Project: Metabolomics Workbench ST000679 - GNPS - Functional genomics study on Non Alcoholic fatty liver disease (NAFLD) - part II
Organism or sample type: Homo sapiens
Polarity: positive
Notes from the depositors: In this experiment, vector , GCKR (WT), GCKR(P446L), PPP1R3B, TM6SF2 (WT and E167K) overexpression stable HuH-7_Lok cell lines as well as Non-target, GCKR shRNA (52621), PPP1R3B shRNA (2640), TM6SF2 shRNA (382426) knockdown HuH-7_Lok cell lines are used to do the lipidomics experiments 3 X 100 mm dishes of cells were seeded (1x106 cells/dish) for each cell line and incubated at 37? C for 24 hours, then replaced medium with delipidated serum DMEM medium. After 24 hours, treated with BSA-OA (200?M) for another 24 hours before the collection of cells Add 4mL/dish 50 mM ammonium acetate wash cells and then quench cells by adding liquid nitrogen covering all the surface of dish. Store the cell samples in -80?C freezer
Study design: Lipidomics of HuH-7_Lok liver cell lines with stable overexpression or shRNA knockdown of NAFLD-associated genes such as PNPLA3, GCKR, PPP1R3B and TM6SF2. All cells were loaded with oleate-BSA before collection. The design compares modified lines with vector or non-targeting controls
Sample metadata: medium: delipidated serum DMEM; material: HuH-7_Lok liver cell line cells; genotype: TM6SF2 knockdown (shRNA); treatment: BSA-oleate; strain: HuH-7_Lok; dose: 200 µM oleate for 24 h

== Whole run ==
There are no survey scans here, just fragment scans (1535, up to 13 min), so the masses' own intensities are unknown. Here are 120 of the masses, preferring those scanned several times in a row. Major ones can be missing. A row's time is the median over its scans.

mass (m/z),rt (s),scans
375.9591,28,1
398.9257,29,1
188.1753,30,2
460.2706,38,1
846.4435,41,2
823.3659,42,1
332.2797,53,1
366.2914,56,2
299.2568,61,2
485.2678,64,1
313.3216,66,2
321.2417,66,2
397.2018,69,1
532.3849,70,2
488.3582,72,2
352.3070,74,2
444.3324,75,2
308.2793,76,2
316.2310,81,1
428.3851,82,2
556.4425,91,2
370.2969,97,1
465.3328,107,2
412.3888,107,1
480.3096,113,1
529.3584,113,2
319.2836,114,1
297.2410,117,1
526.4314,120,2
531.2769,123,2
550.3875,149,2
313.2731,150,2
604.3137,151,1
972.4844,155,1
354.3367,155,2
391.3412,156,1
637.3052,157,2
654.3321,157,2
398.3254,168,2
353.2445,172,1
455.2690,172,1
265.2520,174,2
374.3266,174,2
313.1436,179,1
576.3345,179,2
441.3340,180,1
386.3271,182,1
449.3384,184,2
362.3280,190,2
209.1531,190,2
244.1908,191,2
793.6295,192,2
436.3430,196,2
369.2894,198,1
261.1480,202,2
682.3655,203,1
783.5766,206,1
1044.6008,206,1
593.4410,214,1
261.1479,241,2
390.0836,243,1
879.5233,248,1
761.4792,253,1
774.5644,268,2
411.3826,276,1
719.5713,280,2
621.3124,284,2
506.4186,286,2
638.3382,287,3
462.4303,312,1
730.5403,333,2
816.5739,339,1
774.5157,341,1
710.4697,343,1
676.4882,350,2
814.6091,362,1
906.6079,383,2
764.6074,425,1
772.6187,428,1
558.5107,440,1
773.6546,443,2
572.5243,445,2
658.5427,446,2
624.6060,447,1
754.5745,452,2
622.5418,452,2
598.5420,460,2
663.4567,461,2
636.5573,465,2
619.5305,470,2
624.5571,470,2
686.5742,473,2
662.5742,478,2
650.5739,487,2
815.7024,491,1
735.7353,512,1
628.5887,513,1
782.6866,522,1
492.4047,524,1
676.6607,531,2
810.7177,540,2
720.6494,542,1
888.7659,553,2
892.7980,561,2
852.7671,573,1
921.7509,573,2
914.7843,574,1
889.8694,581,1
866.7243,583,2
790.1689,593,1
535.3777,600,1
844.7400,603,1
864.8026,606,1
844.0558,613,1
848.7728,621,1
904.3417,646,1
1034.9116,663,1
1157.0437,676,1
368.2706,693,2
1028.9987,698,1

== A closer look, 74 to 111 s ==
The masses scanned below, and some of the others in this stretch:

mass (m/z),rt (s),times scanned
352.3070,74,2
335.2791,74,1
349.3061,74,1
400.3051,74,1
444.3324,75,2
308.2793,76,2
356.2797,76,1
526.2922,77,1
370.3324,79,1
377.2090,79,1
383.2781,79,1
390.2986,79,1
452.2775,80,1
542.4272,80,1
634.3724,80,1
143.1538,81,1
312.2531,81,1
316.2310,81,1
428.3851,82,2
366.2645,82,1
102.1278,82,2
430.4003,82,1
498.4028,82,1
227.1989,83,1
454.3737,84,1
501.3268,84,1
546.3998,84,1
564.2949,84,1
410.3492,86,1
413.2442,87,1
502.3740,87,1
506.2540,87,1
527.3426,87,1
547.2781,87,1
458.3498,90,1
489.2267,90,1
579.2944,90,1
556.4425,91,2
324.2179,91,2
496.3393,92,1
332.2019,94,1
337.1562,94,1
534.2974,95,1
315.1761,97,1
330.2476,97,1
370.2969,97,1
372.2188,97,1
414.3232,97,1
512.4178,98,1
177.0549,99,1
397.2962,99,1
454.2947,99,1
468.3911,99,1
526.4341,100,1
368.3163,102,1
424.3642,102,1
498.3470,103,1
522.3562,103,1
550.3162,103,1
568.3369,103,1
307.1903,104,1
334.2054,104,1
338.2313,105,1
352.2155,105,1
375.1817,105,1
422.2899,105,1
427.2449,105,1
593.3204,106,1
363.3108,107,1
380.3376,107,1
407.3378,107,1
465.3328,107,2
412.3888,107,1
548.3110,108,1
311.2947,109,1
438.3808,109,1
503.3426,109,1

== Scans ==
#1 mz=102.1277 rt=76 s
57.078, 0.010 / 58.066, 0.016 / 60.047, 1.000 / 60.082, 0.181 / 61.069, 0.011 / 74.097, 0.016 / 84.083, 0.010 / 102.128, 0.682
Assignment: Tentative composition C6H16N+.

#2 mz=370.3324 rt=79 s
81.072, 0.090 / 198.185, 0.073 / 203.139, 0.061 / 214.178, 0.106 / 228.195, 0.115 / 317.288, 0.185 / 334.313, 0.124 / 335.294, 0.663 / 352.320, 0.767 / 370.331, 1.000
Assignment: Likely formula C22H43NO3 ([M+H]+, ion C22H44NO3+).
Peak formulas, by exact mass: 370.331 = C22H44NO3+ (precursor) | 352.320 = C22H42NO2+ (loss of H2O) | 335.294 = C22H39O2+ (loss of H2O + NH3) | 228.195 = C13H26NO2+ (loss of C9H18O) | 198.185 = C12H24NO+ (loss of C10H20O2)

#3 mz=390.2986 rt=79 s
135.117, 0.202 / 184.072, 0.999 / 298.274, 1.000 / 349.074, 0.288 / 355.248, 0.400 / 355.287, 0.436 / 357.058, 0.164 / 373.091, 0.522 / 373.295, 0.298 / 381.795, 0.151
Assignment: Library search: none. No confident formula. By mass alone: 135.117 C10H15+.

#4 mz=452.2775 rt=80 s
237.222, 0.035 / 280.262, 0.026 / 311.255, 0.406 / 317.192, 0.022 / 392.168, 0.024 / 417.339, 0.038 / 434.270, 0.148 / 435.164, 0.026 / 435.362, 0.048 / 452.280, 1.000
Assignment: The ion is C21H43NO7P+. This scan alone may not settle the call.

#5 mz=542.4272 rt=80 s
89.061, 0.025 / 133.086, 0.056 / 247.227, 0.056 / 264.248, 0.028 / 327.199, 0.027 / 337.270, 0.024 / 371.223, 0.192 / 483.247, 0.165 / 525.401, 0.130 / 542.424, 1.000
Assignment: Tentative composition C27H60NO9+. This scan alone may not settle the call.

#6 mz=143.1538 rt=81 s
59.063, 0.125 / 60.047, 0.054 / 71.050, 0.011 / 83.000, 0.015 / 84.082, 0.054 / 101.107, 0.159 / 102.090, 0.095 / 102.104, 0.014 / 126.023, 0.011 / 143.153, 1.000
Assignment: Likely formula C8H18N2 ([M+H]+, ion C8H19N2+).

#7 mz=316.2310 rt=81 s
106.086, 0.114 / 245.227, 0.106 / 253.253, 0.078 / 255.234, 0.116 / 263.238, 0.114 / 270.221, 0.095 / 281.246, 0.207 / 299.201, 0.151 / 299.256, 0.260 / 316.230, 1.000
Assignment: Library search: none. No confident formula. By mass alone: 106.086 C4H12NO2+.

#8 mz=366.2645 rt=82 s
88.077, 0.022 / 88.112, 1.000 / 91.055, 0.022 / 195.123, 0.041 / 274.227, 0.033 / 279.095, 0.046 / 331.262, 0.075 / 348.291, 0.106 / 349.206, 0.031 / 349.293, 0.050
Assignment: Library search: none. Formula candidates: C21H36NO4+, score 0.37. By mass alone: 88.112 C5H14N+.

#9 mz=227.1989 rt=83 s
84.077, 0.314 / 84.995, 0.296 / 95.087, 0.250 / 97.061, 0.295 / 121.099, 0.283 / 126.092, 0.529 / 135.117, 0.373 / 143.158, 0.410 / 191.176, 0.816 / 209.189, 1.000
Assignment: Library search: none. No confident formula. Mass differences fit 2 H2O to 191.176.

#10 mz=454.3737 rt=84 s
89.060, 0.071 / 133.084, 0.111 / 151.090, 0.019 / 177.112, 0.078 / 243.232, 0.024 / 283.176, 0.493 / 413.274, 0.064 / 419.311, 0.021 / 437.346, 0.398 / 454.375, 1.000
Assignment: [M+NH4]+ of C23H48O7; a weak lead is CCCCCCCCCCCOCCOCCOCCOCCOCCOCCO or something close to it. Likely class: Organooxygen compounds.
Ranked candidates for C23H48O7 [M+NH4]+: CCCCCCCCCCCOCCOCCOCCOCCOCCOCCO, p=0.39 | CCCCCCCCCC(C)OCCOCCOCCOCCOCCOCCO (in silico), p=0.03 | none of these, p=0.58
Peak formulas, by exact mass: 454.375 = C23H52NO7+ (precursor) | 437.346 = C23H49O7+ (loss of NH3) | 283.176 = C12H27O7+ (loss of C11H25N) | 243.232 = C15H31O2+ | 177.112 = C8H17O4+ | 89.060 = C4H9O2+

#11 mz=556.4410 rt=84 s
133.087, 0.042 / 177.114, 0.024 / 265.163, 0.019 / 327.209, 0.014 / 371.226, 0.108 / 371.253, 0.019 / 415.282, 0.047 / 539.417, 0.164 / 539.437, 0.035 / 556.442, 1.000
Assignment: [M+NH4]+ of C28H58O9; a weak lead is Octaethylene glycol monododecyl ether, CCCCCCCCCCCCOCCOCCOCCOCCOCCOCCOCCOCCO or something close to it. Likely class: Organooxygen compounds. This scan alone may not settle the call.
Peak formulas, by exact mass: 556.442 = C28H62NO9+ (precursor) | 539.417 = C28H59O9+ (loss of NH3) | 371.226 = C16H35O9+ (loss of C12H27N) | 265.163 = C12H25O6+ | 177.114 = C11H15NO+•

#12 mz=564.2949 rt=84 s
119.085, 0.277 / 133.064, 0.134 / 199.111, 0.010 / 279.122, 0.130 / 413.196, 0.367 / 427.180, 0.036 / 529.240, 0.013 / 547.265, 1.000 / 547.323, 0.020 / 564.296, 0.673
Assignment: Tentative composition C33H42NO7+.
Peak formulas, by exact mass: 564.296 = C33H42NO7+ (precursor) | 547.265 = C33H39O7+ (loss of NH3) | 413.196 = C24H29O6+ (loss of C9H13NO) | 279.122 = C15H19O5+ | 133.064 = C9H9O+ | 119.085 = C9H11+

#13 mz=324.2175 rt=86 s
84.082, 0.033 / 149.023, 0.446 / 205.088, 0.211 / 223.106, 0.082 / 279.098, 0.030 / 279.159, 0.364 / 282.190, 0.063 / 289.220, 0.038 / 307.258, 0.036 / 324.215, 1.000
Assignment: Likely formula C18H26O4 ([M+NH4]+, ion C18H30NO4+). Likely class: Benzene and substituted derivatives. This scan alone may not settle the call.
Ranked candidates for C18H26O4 [M+NH4]+: 1-O-butyl 4-O-hexyl benzene-1,4-dicarboxylate, CCCCCCOC(=O)c1ccc(C(=O)OCCCC)cc1, p=0.09 | 1-O-butyl 2-O-hexyl benzene-1,2-dicarboxylate, CCCCCCOC(=O)c1ccccc1C(=O)OCCCC, p=0.05 | 1-O-butyl 3-O-hexyl benzene-1,3-dicarboxylate, CCCCCCOC(=O)c1cccc(C(=O)OCCCC)c1, p=0.03 | none of these, p=0.83
Peak formulas, by exact mass: 324.215 = C18H30NO4+ (precursor) | 279.159 = C16H23O4+ (loss of C2H7N) | 149.023 = C8H5O3+

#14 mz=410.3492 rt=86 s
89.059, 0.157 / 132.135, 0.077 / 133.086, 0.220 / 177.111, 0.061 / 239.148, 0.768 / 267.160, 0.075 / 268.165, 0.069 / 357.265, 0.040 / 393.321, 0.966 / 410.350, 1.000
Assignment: [M+NH4]+ of C21H44O6; a weak lead is 2-[2-[2-[2-(2-undecoxyethoxy)ethoxy]ethoxy]ethoxy]ethanol, CCCCCCCCCCCOCCOCCOCCOCCOCCO or something close to it. Likely class: Organooxygen compounds.
Peak formulas, by exact mass: 410.350 = C21H48NO6+ (precursor) | 393.321 = C21H45O6+ (loss of NH3) | 239.148 = C10H23O6+ (loss of C11H25N)

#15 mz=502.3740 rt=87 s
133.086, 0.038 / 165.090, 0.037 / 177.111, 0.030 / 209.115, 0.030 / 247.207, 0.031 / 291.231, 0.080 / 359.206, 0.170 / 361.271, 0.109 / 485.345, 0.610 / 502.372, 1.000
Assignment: [M+NH4]+ of C27H48O7; a weak lead is CCCCCCCCCc1ccc(OCCOCCOCCOCCOCCOCCO)cc1 or something close to it. This scan alone may not settle the call.
Ranked candidates for C27H48O7 [M+NH4]+: CCCCCCCCCc1ccc(OCCOCCOCCOCCOCCOCCO)cc1, p=0.30 | CCCCCCC(C)(C)c1ccc(OCCOCCOCCOCCOCCOCCO)cc1, p=0.04 | CCC(C)CCC(CC)c1ccc(OCCOCCOCCOCCOCCOCCO)cc1, p=0.04 | CCCCCC(C)(CC)c1ccc(OCCOCCOCCOCCOCCOCCO)cc1, p=0.03 | none of these, p=0.59
Peak formulas, by exact mass: 502.372 = C27H52NO7+ (precursor) | 485.345 = C27H49O7+ (loss of NH3) | 359.206 = C18H31O7+ (loss of C9H21N)

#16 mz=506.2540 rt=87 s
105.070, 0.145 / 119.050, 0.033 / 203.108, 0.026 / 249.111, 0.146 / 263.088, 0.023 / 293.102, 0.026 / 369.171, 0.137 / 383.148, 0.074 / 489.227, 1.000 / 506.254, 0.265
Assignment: Tentative composition C30H36NO6+.
Peak formulas, by exact mass: 506.254 = C30H36NO6+ (precursor) | 489.227 = C30H33O6+ (loss of NH3) | 383.148 = C22H23O6+ (loss of C8H13N) | 369.171 = C22H25O5+ (loss of C8H11NO) | 249.111 = C14H17O4+ | 105.070 = C8H9+

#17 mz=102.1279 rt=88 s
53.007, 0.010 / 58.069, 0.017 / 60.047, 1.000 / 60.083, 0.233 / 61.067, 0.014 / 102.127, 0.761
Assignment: Tentative composition C6H16N+.

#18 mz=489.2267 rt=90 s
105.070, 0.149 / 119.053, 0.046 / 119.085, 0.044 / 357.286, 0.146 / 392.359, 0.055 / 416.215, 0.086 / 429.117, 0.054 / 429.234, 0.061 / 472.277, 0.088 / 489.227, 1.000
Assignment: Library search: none. No confident formula. By mass alone: 119.085 C9H11+, 105.070 C8H9+.

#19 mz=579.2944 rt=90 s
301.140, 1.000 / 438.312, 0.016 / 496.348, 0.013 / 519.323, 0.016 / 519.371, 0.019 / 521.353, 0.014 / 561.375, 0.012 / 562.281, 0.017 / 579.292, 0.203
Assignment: Tentative composition C32H44NaO8+.
Peak formulas, by exact mass: 579.292 = C32H44NaO8+ (precursor) | 301.140 = C16H22NaO4+

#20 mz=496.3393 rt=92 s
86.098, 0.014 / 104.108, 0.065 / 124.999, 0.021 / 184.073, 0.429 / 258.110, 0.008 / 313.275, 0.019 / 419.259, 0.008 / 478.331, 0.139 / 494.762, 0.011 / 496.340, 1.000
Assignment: LPC 16:0, C24H50NO7P, [M+H]+; lysophosphatidylcholine by its class-specific fragments.
Peak formulas, by exact mass: 496.340 = C24H51NO7P+ (precursor) | 478.331 = C24H49NO6P+ (loss of H2O) | 313.275 = C19H37O3+ (loss of C5H14NO4P) | 184.073 = C5H15NO4P+ | 124.999 = C2H6O4P+ | 104.108 = C5H14NO+

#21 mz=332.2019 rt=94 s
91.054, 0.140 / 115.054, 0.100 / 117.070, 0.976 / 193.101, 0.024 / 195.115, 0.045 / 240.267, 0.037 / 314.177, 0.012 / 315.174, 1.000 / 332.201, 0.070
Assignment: Tentative composition C23H26NO+.
Peak formulas, by exact mass: 332.201 = C23H26NO+ (precursor) | 315.174 = C23H23O+ (loss of NH3) | 117.070 = C9H9+ | 115.054 = C9H7+ | 91.054 = C7H7+

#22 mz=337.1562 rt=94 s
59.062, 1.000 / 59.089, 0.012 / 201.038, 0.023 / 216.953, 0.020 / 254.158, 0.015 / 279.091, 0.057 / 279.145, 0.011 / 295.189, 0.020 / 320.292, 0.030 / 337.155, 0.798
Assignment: Tentative composition C23H22NaO+. This ion alone may not settle the call.

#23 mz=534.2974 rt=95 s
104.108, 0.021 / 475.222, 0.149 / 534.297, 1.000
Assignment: Elutes with scan 20, and the two masses fit one molecule, C24H50NO7P, as [M+H]+ there and [M+K]+ here. That would make the ion C24H50KNO7P+.
Peak formulas, by exact mass: 534.297 = C24H50KNO7P+ (precursor) | 475.222 = C21H41KO7P+ (loss of C3H9N)

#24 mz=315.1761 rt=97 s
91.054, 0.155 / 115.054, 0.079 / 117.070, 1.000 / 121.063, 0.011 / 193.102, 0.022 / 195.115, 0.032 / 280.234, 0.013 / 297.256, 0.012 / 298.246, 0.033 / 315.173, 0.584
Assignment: Tentative composition C23H23O+.
Peak formulas, by exact mass: 315.173 = C23H23O+ (precursor) | 117.070 = C9H9+ (loss of C14H14O) | 115.054 = C9H7+ | 91.054 = C7H7+

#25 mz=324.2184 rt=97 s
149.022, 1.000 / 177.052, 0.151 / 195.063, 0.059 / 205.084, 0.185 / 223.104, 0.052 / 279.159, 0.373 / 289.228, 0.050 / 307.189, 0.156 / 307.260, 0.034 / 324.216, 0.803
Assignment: The ion is C18H30NO4+. This scan alone may not settle the call.

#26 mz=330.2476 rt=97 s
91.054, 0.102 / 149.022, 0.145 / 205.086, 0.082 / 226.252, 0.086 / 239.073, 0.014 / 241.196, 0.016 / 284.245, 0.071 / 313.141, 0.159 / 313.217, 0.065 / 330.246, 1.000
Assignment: Likely formula C18H35NO2S ([M+H]+, ion C18H36NO2S+).

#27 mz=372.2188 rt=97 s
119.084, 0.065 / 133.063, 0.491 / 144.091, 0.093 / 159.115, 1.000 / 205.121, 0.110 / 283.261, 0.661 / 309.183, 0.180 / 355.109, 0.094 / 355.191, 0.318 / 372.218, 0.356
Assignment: The ion is C22H30NO4+. Some main peaks are unassigned, so the spectrum may be mixed.

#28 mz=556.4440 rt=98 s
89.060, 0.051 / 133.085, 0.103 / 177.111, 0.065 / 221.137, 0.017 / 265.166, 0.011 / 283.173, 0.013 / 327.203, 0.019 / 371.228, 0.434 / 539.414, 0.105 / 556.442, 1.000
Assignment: Likely Octaethylene glycol monododecyl ether, CCCCCCCCCCCCOCCOCCOCCOCCOCCOCCOCCOCCO or a close isomer (C28H58O9, [M+NH4]+). Likely class: Organooxygen compounds.
Peak formulas, by exact mass: 556.442 = C28H62NO9+ (precursor) | 539.414 = C28H59O9+ (loss of NH3) | 371.228 = C16H35O9+ (loss of C12H27N) | 133.085 = C6H13O3+ | 89.060 = C4H9O2+

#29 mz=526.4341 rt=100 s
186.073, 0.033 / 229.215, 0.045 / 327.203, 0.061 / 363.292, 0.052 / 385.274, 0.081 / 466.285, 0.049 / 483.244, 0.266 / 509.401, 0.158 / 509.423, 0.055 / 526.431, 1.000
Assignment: Tentative composition C27H60NO8+. This scan alone may not settle the call.

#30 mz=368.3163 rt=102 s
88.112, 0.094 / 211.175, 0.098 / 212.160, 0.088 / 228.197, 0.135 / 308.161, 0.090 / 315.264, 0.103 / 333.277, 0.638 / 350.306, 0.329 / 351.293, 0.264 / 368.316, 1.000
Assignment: The ion is C22H42NO3+. This scan alone may not settle the call.
Peak formulas, by exact mass: 368.316 = C22H42NO3+ (precursor) | 350.306 = C22H40NO2+ (loss of H2O) | 333.277 = C22H37O2+ (loss of H2O + NH3) | 228.197 = C13H26NO2+ (loss of C9H16O) | 88.112 = C5H14N+

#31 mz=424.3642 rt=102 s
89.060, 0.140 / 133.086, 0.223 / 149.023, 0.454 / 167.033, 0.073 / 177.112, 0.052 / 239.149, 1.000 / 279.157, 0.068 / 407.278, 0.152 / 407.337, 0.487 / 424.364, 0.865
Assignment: [M+NH4]+ of C22H46O6; a weak lead is Laureth-5, CCCCCCCCCCCCOCCOCCOCCOCCOCCO or something close to it. Likely class: Organooxygen compounds.
Peak formulas, by exact mass: 424.364 = C22H50NO6+ (precursor) | 407.337 = C22H47O6+ (loss of NH3) | 239.149 = C10H23O6+ (loss of C12H27N)

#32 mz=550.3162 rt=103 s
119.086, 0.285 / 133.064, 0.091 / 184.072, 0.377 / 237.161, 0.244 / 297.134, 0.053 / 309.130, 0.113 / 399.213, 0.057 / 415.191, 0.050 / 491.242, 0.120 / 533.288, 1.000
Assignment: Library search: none. No confident formula. Mass differences fit NH3 to 533.288, C3H9N to 491.242.

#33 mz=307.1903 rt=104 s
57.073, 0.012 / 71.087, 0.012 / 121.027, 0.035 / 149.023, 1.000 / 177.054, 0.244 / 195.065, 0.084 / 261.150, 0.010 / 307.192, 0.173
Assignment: [M+H]+ of C18H26O4; a weak lead is 2-O-(3-methylbutyl) 1-O-pentyl benzene-1,2-dicarboxylate, CCCCCOC(=O)c1ccccc1C(=O)OCCC(C)C or something close to it. Likely class: Benzene and substituted derivatives.
Peak formulas, by exact mass: 307.192 = C18H27O4+ (precursor) | 195.065 = C10H11O4+ (loss of C8H16) | 177.054 = C10H9O3+ (loss of C8H18O) | 149.023 = C8H5O3+ (loss of C10H22O)

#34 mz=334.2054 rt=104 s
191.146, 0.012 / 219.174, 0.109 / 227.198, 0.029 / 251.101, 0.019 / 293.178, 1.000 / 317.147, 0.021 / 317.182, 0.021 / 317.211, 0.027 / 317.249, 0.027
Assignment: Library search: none. Formula candidates: C16H32NO4S+, score 0.77; C19H29ClN3+, score 0.23. The first would be C16H31NO4S as [M+H]+. Assuming C16H32NO4S+: assigned product ions: 293.178 C14H29O4S+, 219.174 C15H23O+.

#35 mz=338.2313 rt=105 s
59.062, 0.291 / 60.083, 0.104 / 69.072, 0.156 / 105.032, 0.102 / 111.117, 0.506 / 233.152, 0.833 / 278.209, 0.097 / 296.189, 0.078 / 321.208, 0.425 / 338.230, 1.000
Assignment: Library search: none. No confident formula. Mass differences fit C2H4O2 to 278.209. By mass alone: 111.117 C8H15+.

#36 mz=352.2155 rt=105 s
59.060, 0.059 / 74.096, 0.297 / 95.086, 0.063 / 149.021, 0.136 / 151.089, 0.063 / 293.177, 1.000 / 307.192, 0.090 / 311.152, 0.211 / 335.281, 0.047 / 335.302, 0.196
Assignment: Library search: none. No confident formula. By mass alone: 95.086 C7H11+, 74.096 C4H12N+, 59.060 C2H7N2+.

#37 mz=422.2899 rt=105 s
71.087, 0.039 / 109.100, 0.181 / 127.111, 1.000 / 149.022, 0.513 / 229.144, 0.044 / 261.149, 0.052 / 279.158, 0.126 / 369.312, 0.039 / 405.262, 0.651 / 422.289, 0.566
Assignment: Likely formula C24H36O5 ([M+NH4]+, ion C24H40NO5+). Likely class: Benzene and substituted derivatives.
Peak formulas, by exact mass: 422.289 = C24H40NO5+ (precursor) | 405.262 = C24H37O5+ (loss of NH3) | 279.158 = C16H23O4+ (loss of C8H17NO) | 261.149 = C16H21O3+ (loss of C8H19NO2) | 229.144 = C12H21O4+ (loss of C12H19NO) | 127.111 = C8H15O+ | 109.100 = C8H13+

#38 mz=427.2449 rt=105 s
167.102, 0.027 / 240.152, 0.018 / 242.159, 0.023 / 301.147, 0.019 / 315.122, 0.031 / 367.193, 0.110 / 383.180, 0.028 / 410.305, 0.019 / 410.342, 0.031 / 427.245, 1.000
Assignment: Appears at about the same time as scan 37, and together they fit one molecule, C24H36O5, as [M+NH4]+ there and [M+Na]+ here. So this ion is probably C24H36NaO5+.

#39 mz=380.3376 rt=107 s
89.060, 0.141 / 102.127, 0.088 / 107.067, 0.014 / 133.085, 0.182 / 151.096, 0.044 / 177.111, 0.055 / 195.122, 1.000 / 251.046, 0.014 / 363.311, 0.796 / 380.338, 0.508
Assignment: Likely 3,6,9,12-Tetraoxatetracosan-1-ol, CCCCCCCCCCCCOCCOCCOCCOCCO or a close isomer (C20H42O5, [M+NH4]+). Likely class: Organooxygen compounds.
Peak formulas, by exact mass: 380.338 = C20H46NO5+ (precursor) | 363.311 = C20H43O5+ (loss of NH3) | 195.122 = C8H19O5+ (loss of C12H27N) | 151.096 = C6H15O4+

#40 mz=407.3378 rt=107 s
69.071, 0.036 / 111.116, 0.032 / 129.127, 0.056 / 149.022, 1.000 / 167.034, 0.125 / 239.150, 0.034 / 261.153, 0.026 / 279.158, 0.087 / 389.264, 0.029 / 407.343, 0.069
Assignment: Tentative composition C22H47O6+. This ion alone may not settle the call.

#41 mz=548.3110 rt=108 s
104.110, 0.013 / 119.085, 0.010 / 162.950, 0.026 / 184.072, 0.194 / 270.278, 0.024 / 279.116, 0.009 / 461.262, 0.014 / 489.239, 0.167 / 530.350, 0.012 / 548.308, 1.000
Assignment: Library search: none. No confident formula. Mass differences fit C3H9N to 489.239. By mass alone: 119.085 C9H11+.

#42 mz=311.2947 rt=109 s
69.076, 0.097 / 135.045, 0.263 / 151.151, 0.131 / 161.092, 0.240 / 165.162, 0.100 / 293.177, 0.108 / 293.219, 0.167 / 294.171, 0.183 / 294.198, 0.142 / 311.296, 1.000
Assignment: Tentative composition C20H39O2+. This scan alone may not settle the call.

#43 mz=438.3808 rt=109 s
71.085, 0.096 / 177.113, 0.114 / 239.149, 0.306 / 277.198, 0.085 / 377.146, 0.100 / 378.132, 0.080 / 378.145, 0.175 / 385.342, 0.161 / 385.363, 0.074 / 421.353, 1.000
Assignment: Likely formula C23H48O6 ([M+NH4]+, ion C23H52NO6+). Likely class: Organooxygen compounds. This scan alone may not settle the call.
Ranked candidates for C23H48O6 [M+NH4]+: 2-[2-[2-[2-(2-tridecoxyethoxy)ethoxy]ethoxy]ethoxy]ethanol, CCCCCCCCCCCCCOCCOCCOCCOCCOCCO, p=0.22 | none of these, p=0.78
Peak formulas, by exact mass: 421.353 = C23H49O6+ (loss of NH3) | 239.149 = C10H23O6+ (loss of C13H29N) | 71.085 = C5H11+

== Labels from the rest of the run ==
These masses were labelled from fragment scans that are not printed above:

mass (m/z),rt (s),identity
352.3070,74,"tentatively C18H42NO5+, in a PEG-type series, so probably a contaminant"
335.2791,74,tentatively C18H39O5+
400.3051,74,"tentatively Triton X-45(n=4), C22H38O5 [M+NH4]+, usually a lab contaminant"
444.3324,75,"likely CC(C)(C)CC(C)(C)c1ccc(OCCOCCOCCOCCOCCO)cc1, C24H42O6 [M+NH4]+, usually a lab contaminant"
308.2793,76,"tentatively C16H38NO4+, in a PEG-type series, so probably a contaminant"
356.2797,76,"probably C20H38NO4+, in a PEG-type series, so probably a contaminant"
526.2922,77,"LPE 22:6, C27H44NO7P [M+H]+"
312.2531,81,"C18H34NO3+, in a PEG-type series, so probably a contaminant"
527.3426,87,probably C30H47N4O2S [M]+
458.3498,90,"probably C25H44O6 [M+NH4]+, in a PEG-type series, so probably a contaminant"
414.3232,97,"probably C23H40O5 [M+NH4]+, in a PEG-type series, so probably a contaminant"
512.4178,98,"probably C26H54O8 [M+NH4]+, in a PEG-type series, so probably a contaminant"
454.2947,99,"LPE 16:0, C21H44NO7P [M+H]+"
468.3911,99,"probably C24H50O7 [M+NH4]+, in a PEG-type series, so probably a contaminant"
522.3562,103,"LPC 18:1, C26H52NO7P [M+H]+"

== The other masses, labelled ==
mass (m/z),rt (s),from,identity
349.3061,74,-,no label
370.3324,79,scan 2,probably C22H43NO3 [M+H]+
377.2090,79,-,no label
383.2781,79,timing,"probably [M+H]+ of the molecule that gives 400.3051 (tentatively Triton X-45(n=4)), usually a lab contaminant"
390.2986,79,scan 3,no label
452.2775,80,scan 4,probably C21H43NO7P+
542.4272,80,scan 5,tentatively C27H60NO9+
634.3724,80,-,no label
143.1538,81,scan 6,probably C8H18N2 [M+H]+
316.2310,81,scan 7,no label
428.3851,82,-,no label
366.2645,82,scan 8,no label
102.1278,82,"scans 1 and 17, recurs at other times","tentatively C6H16N+ (perhaps background, or a peak's tail)"
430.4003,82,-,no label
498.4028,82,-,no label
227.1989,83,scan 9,no label
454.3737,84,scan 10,"tentatively CCCCCCCCCCCOCCOCCOCCOCCOCCOCCO or an isomer, C23H48O7 [M+NH4]+, usually a lab contaminant"
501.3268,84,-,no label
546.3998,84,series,"probably an ethoxylated polymer, one of a series with steps of C2H4O"
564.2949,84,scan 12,tentatively C33H42NO7+
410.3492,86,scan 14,"tentatively 2-[2-[2-[2-(2-undecoxyethoxy)ethoxy]ethoxy]ethoxy]ethanol or an isomer, C21H44O6 [M+NH4]+, usually a lab contaminant"
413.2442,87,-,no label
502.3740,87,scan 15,"tentatively CCCCCCCCCc1ccc(OCCOCCOCCOCCOCCOCCO)cc1 or an isomer, C27H48O7 [M+NH4]+, usually a lab contaminant"
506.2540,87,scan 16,tentatively C30H36NO6+
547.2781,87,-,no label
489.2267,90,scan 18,no label
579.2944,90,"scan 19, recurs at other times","tentatively C32H44NaO8+ (perhaps background, or a peak's tail)"
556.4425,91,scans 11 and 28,"likely Octaethylene glycol monododecyl ether or an isomer, C28H58O9 [M+NH4]+, usually a lab contaminant"
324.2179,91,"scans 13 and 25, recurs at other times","probably C18H26O4 [M+NH4]+ (perhaps background, or a peak's tail)"
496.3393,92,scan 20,"LPC 16:0, C24H50NO7P [M+H]+"
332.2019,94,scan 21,tentatively C23H26NO+
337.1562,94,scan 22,tentatively C23H22NaO+
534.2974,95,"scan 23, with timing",probably [M+K]+ of the molecule that gives 496.3393 (LPC 16:0)
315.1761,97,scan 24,tentatively C23H23O+
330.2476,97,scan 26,probably C18H35NO2S [M+H]+
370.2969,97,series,"probably an ethoxylated polymer, one of a series with steps of C2H4O"
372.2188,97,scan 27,probably C22H30NO4+ (the spectrum may be mixed)
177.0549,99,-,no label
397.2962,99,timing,"probably [M+H]+ of the molecule that gives 414.3232 (C23H40O5), in a PEG-type series, so probably a contaminant"
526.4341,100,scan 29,"tentatively C27H60NO8+, in a PEG-type series, so probably a contaminant"
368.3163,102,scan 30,probably C22H42NO3+
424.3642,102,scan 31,"tentatively Laureth-5 or an isomer, C22H46O6 [M+NH4]+, usually a lab contaminant"
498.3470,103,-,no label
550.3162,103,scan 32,no label
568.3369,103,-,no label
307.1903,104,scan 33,"tentatively 2-O-(3-methylbutyl) 1-O-pentyl benzene-1,2-dicarboxylate or an isomer, C18H26O4 [M+H]+, usually a lab contaminant"
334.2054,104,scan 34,no label
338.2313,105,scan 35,no label
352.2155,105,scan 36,no label
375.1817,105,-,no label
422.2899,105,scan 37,probably C24H36O5 [M+NH4]+
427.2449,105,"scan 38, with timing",probably [M+Na]+ of the molecule that gives 422.2899 (C24H36O5)
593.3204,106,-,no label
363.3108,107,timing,"probably [M+H]+ of the molecule that gives 380.3376 (likely 3,6,9,12-Tetraoxatetracosan-1-ol or an isomer), usually a lab contaminant"
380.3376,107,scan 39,"likely 3,6,9,12-Tetraoxatetracosan-1-ol or an isomer, C20H42O5 [M+NH4]+, usually a lab contaminant"
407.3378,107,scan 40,tentatively C22H47O6+
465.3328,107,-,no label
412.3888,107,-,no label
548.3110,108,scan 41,no label
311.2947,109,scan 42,tentatively C20H39O2+
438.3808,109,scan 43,"probably C23H48O6 [M+NH4]+, in a PEG-type series, so probably a contaminant"
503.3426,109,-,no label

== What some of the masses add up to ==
- At 74 s, 2 masses probably come from one molecule, tentatively Triton X-45(n=4) (C22H38O5), usually a lab contaminant: 400.3051 [M+NH4]+ and 383.2781 [M+H]+.
- At 92 s, 2 masses probably come from one molecule, LPC 16:0 (C24H50NO7P): 496.3393 [M+H]+ and 534.2974 [M+K]+.
- At 97 s, 2 masses probably come from one molecule, C23H40O5, in a PEG-type series, so probably a contaminant: 414.3232 [M+NH4]+ and 397.2962 [M+H]+.
- At 105 s, 2 masses probably come from one molecule, C24H36O5: 422.2899 [M+NH4]+ and 427.2449 [M+Na]+.
- At 107 s, 2 masses probably come from one molecule, likely 3,6,9,12-Tetraoxatetracosan-1-ol or an isomer (C20H42O5), usually a lab contaminant: 380.3376 [M+NH4]+ and 363.3108 [M+H]+.